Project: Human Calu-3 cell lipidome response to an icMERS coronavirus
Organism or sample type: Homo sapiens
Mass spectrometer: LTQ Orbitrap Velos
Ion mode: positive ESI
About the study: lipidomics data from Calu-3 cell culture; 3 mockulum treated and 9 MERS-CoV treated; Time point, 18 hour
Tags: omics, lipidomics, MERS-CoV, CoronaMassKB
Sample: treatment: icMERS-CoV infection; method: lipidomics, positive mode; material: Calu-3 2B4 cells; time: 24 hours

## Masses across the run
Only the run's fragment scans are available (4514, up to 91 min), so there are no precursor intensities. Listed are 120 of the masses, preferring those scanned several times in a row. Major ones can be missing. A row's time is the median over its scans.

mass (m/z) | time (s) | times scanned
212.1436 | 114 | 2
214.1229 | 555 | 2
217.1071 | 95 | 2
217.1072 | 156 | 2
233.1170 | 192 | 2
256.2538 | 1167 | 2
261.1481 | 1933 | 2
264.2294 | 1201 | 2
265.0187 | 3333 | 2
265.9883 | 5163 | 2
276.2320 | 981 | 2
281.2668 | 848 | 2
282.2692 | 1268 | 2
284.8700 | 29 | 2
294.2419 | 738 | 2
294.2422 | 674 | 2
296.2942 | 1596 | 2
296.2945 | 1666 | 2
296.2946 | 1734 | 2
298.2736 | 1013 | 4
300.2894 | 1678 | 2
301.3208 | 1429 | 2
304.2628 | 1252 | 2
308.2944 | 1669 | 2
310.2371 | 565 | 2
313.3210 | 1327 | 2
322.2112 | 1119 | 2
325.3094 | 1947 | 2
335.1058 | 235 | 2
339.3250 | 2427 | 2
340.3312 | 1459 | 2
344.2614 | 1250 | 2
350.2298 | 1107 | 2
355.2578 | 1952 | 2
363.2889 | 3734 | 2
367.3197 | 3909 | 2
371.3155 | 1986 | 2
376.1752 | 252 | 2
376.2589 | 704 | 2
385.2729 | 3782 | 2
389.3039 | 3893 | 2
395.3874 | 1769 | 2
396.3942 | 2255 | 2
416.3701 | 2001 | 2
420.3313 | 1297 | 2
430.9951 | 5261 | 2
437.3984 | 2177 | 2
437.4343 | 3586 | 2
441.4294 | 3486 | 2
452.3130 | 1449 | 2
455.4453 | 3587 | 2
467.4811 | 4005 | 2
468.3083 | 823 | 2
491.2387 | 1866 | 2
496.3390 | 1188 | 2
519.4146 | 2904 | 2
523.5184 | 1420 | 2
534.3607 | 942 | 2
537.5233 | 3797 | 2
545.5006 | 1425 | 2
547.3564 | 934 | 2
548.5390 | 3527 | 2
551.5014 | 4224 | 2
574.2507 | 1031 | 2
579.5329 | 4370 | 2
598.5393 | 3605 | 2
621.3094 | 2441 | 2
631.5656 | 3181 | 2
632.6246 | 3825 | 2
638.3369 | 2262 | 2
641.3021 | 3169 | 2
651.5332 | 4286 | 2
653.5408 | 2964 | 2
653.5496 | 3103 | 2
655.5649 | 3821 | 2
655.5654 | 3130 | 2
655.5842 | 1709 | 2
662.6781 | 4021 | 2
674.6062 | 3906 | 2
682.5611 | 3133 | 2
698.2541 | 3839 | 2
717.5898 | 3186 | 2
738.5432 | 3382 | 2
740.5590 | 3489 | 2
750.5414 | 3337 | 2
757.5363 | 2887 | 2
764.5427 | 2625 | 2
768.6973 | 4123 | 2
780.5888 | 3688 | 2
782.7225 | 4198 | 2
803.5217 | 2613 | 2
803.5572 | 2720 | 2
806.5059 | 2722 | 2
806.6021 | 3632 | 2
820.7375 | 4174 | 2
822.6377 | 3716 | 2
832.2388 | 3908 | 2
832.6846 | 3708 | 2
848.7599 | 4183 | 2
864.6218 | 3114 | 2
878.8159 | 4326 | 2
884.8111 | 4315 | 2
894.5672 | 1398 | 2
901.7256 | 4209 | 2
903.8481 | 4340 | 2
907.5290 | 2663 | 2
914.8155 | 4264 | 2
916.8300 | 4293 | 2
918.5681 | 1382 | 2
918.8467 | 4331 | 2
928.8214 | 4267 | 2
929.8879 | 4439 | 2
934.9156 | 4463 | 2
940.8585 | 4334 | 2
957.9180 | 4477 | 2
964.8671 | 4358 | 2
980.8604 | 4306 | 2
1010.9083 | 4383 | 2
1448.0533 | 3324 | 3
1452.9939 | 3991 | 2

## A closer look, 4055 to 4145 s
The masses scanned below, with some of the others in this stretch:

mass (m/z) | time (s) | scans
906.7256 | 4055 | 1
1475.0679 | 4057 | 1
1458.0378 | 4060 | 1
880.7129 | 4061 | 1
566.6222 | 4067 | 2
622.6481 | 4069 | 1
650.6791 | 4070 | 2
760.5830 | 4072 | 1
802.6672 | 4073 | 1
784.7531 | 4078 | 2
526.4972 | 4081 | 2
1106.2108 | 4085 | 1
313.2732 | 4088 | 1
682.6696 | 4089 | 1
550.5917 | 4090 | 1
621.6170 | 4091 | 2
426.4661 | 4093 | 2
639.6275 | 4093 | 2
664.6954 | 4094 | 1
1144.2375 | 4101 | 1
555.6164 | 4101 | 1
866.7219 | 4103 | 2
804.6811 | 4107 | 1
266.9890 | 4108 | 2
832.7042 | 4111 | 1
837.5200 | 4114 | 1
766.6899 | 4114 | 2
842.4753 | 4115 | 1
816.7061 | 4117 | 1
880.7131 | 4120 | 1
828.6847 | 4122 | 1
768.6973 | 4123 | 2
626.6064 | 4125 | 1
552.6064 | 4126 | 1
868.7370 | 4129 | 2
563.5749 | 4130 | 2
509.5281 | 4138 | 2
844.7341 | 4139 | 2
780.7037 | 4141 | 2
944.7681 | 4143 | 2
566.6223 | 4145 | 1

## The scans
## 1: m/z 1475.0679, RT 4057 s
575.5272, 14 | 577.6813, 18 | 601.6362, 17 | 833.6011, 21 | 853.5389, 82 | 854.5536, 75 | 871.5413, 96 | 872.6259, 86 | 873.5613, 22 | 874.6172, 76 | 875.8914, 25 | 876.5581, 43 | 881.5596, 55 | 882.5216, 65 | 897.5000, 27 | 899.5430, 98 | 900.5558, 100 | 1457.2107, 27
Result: Tentative composition C81H154NO17P2+. A better scan would help confirm this. Much of the strong signal is not assigned to this ion.

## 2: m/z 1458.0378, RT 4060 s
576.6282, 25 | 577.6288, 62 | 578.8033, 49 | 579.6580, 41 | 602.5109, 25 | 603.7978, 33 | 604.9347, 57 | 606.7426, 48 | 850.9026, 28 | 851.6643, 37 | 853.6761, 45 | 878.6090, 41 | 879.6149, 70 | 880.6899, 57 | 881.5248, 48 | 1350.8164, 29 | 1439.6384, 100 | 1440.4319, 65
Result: Tentative composition C81H151O17P2+. Another ion of the same compound would help confirm this. Much of the strong signal is not assigned to this ion.

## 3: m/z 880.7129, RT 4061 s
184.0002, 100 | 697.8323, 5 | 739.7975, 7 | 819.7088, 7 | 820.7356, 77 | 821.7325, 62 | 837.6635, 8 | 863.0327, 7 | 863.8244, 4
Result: Composition C50H100NNaO7P+; not identified further. Another ion of the same compound would help confirm this.

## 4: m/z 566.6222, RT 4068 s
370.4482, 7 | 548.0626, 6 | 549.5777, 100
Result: Tentative composition C38H80NO+. A better scan would help confirm this. Much of the strong signal is not assigned to this ion.

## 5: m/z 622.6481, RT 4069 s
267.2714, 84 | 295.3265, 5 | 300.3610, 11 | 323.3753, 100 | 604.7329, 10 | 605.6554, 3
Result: Tentative composition C41H84NO2+. A better scan would help confirm this. Much of the strong signal is not assigned to this ion.

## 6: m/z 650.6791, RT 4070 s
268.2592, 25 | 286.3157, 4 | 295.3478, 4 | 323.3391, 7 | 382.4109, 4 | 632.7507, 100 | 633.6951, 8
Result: Composition C43H88NO2+; not identified further. A better scan would help confirm this. Much of the strong signal is not assigned to this ion.

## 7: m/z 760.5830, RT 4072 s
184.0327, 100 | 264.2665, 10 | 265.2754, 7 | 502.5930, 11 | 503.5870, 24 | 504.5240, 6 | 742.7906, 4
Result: Tentative composition C42H83NO8P+. A better scan would help confirm this.

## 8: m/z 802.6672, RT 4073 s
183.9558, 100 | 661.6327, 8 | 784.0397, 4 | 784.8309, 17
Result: Tentative composition C46H93NO7P+. A better scan would help confirm this.

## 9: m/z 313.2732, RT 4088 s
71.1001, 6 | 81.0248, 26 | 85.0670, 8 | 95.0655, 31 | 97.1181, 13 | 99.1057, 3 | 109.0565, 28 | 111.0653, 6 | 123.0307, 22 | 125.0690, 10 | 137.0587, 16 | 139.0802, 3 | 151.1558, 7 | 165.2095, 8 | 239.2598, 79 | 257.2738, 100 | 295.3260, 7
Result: Tentative composition C19H37O3+. A better scan would help confirm this.

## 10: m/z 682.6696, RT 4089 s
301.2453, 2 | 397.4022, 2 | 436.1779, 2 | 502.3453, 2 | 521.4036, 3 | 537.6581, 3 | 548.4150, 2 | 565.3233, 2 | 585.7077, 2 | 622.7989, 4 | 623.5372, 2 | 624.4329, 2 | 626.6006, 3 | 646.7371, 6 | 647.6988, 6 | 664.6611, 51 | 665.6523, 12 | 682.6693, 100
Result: Probably Cer 43:0;O3, C43H87NO4, as [M+H]+.
Fragment ions:
  664.6611 = C43H86NO3+
  682.6693 = C43H88NO4+ (precursor)

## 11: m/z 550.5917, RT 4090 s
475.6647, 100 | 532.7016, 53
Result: Tentative composition C37H76NO+. A better scan would help confirm this.

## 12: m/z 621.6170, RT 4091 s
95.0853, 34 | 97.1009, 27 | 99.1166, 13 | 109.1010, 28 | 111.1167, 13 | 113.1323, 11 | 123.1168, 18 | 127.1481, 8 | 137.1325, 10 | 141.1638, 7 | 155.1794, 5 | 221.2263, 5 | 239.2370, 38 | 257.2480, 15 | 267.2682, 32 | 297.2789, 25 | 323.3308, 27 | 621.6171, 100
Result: Candidate ion formulas, none certain: C41H81O3+, score 0.82. Top candidate: [M+H]+ of C41H80O3. Under C41H81O3+: assigned product ions: 323.3308 C22H43O+, 297.2789 C19H37O2+, 267.2682 C18H35O+, 257.2480 C16H33O2+, 239.2370 C16H31O+, 221.2263 C16H29+, 155.1794 C11H23+, 141.1638 C10H21+, 137.1325 C10H17+, 127.1481 C9H19+, 123.1168 C9H15+, 113.1323 C8H17+, 111.1167 C8H15+, 109.1010 C8H13+, 99.1166 C7H15+, 97.1009 C7H13+, 95.0853 C7H11+. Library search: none.

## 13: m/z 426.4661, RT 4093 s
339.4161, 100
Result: Composition C28H60NO+; not identified further. A better scan would help confirm this. Much of the strong signal is not assigned to this ion.

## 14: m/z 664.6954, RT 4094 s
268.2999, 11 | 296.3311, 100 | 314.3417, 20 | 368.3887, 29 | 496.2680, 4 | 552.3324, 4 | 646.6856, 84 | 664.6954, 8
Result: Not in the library, but it fragments like Cer 44:0;O2 offset by -15.9949 = -O. That gives C44H89NO2 ([M+H]+). The link is tentative.
Fragment ions:
  268.2999 = C18H38N+
  296.3311 = C20H42N+
  314.3417 = C20H44NO+
  368.3887 = C24H50NO+
  646.6856 = C44H88NO+
  664.6954 = C44H90NO2+ (precursor)

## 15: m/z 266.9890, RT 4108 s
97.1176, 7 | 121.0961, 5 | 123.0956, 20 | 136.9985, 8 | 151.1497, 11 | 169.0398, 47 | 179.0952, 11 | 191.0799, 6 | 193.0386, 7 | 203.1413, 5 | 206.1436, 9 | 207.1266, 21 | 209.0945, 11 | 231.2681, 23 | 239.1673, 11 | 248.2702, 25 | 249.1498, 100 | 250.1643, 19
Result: Reads as inorganic or metal-containing ion. A better scan would help confirm this.

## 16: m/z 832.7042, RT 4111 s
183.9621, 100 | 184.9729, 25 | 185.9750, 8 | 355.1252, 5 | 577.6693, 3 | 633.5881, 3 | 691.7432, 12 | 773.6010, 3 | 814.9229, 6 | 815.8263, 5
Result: Tentative composition C48H97NO7P+. The selected precursor is its M+2 isotope peak.

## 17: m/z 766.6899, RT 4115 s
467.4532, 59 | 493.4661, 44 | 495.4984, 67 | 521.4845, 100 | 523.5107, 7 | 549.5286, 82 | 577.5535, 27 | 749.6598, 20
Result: Tentative composition C47H92NO6+.

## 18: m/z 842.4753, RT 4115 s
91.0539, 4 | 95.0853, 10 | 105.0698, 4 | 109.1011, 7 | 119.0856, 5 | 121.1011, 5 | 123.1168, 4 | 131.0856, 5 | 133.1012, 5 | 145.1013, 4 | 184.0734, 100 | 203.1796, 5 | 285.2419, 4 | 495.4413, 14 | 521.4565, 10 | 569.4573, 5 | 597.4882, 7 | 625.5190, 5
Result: Small ions: 133.1012 C10H13+, 131.0856 C10H11+, 109.1011 C8H13+, 95.0853 C7H11+. No formula scored well. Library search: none.

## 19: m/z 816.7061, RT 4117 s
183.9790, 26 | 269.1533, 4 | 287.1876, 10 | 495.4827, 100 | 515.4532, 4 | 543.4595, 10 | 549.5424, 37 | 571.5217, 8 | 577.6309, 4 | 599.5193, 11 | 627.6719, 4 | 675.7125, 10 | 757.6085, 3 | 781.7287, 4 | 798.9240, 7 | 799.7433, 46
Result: Tentative composition C51H94NO6+. A better scan would help confirm this.

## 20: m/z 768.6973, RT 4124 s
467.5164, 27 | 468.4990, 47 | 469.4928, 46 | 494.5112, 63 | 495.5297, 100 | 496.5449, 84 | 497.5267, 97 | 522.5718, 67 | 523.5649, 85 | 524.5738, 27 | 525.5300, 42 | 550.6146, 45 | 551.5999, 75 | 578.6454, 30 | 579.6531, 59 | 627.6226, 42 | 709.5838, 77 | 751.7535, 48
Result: Composition C47H92NO6+; not identified further. The selected precursor is its M+2 isotope peak.

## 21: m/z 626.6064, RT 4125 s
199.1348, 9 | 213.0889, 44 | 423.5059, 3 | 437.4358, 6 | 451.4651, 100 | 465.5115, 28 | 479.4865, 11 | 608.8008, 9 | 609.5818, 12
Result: Tentative composition C39H80NO4+. A better scan would help confirm this.

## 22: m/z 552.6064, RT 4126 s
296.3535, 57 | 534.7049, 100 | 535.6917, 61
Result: Reads as inorganic or metal-containing ion.

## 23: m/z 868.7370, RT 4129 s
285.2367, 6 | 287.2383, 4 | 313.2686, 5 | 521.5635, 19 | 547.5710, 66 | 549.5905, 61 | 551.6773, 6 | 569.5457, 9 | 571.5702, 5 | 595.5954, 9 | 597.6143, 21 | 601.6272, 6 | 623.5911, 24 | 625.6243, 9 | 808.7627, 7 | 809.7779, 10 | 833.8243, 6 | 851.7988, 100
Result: Tentative composition C55H98NO6+.

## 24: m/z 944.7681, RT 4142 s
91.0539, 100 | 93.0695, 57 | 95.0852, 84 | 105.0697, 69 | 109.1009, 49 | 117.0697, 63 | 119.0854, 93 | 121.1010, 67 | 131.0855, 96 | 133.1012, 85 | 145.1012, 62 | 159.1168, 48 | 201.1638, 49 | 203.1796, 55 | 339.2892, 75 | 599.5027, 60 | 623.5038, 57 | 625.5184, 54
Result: Likely formula C61H98O6 ([M+NH4]+, ion C61H102NO6+). Class: Glycerolipids.
Fragment ions:
  91.0539 = C7H7+
  93.0695 = C7H9+
  95.0852 = C7H11+
  105.0697 = C8H9+
  109.1009 = C8H13+
  117.0697 = C9H9+
  119.0854 = C9H11+
  121.1010 = C9H13+
  131.0855 = C10H11+
  133.1012 = C10H13+
  145.1012 = C11H13+
  159.1168 = C12H15+
  201.1638 = C15H21+
  203.1796 = C15H23+
  339.2892 = C21H39O3+
  599.5027 = C39H67O4+
  623.5038 = C41H67O4+
  625.5184 = C41H69O4+

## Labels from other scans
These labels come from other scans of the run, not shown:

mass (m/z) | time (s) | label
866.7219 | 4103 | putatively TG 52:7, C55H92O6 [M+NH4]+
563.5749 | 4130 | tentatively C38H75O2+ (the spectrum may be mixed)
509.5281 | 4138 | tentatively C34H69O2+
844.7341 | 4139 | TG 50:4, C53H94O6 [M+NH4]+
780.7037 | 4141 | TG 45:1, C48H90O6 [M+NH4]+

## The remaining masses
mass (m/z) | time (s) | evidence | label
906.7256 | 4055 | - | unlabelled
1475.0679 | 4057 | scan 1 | tentatively C81H154NO17P2+ (the spectrum may be mixed)
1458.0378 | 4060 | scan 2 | tentatively C81H151O17P2+ (the spectrum may be mixed)
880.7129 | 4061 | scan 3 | probably C50H100NNaO7P+
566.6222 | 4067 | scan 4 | tentatively C38H80NO+ (the spectrum may be mixed)
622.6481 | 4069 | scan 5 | tentatively C41H84NO2+ (the spectrum may be mixed)
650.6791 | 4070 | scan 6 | probably C43H88NO2+ (the spectrum may be mixed)
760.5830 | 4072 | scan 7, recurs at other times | tentatively C42H83NO8P+ (perhaps background, or a peak's tail)
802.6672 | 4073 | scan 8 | tentatively C46H93NO7P+
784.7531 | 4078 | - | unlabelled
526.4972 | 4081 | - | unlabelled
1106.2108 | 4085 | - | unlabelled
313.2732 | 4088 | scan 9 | tentatively C19H37O3+
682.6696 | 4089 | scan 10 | likely Cer 43:0;O3, C43H87NO4 [M+H]+
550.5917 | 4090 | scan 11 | tentatively C37H76NO+
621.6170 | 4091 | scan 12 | unlabelled
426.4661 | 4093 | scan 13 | probably C28H60NO+ (the spectrum may be mixed)
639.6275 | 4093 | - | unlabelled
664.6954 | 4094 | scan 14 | probably C44H89NO2 [M+H]+
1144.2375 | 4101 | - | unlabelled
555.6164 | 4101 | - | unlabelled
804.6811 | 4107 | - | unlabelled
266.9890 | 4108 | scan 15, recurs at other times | probably an inorganic or metal-containing ion (perhaps background, or a peak's tail)
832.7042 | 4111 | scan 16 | perhaps an isotope peak of C48H97NO7P+
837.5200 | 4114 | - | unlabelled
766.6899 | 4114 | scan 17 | tentatively C47H92NO6+
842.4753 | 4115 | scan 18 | unlabelled
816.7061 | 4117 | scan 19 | tentatively C51H94NO6+
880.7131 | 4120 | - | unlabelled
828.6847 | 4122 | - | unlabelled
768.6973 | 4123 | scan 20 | perhaps an isotope peak of C47H92NO6+
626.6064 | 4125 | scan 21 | tentatively C39H80NO4+
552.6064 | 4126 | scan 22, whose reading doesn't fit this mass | unlabelled
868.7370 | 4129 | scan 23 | tentatively C55H98NO6+
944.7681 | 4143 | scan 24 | probably C61H98O6 [M+NH4]+
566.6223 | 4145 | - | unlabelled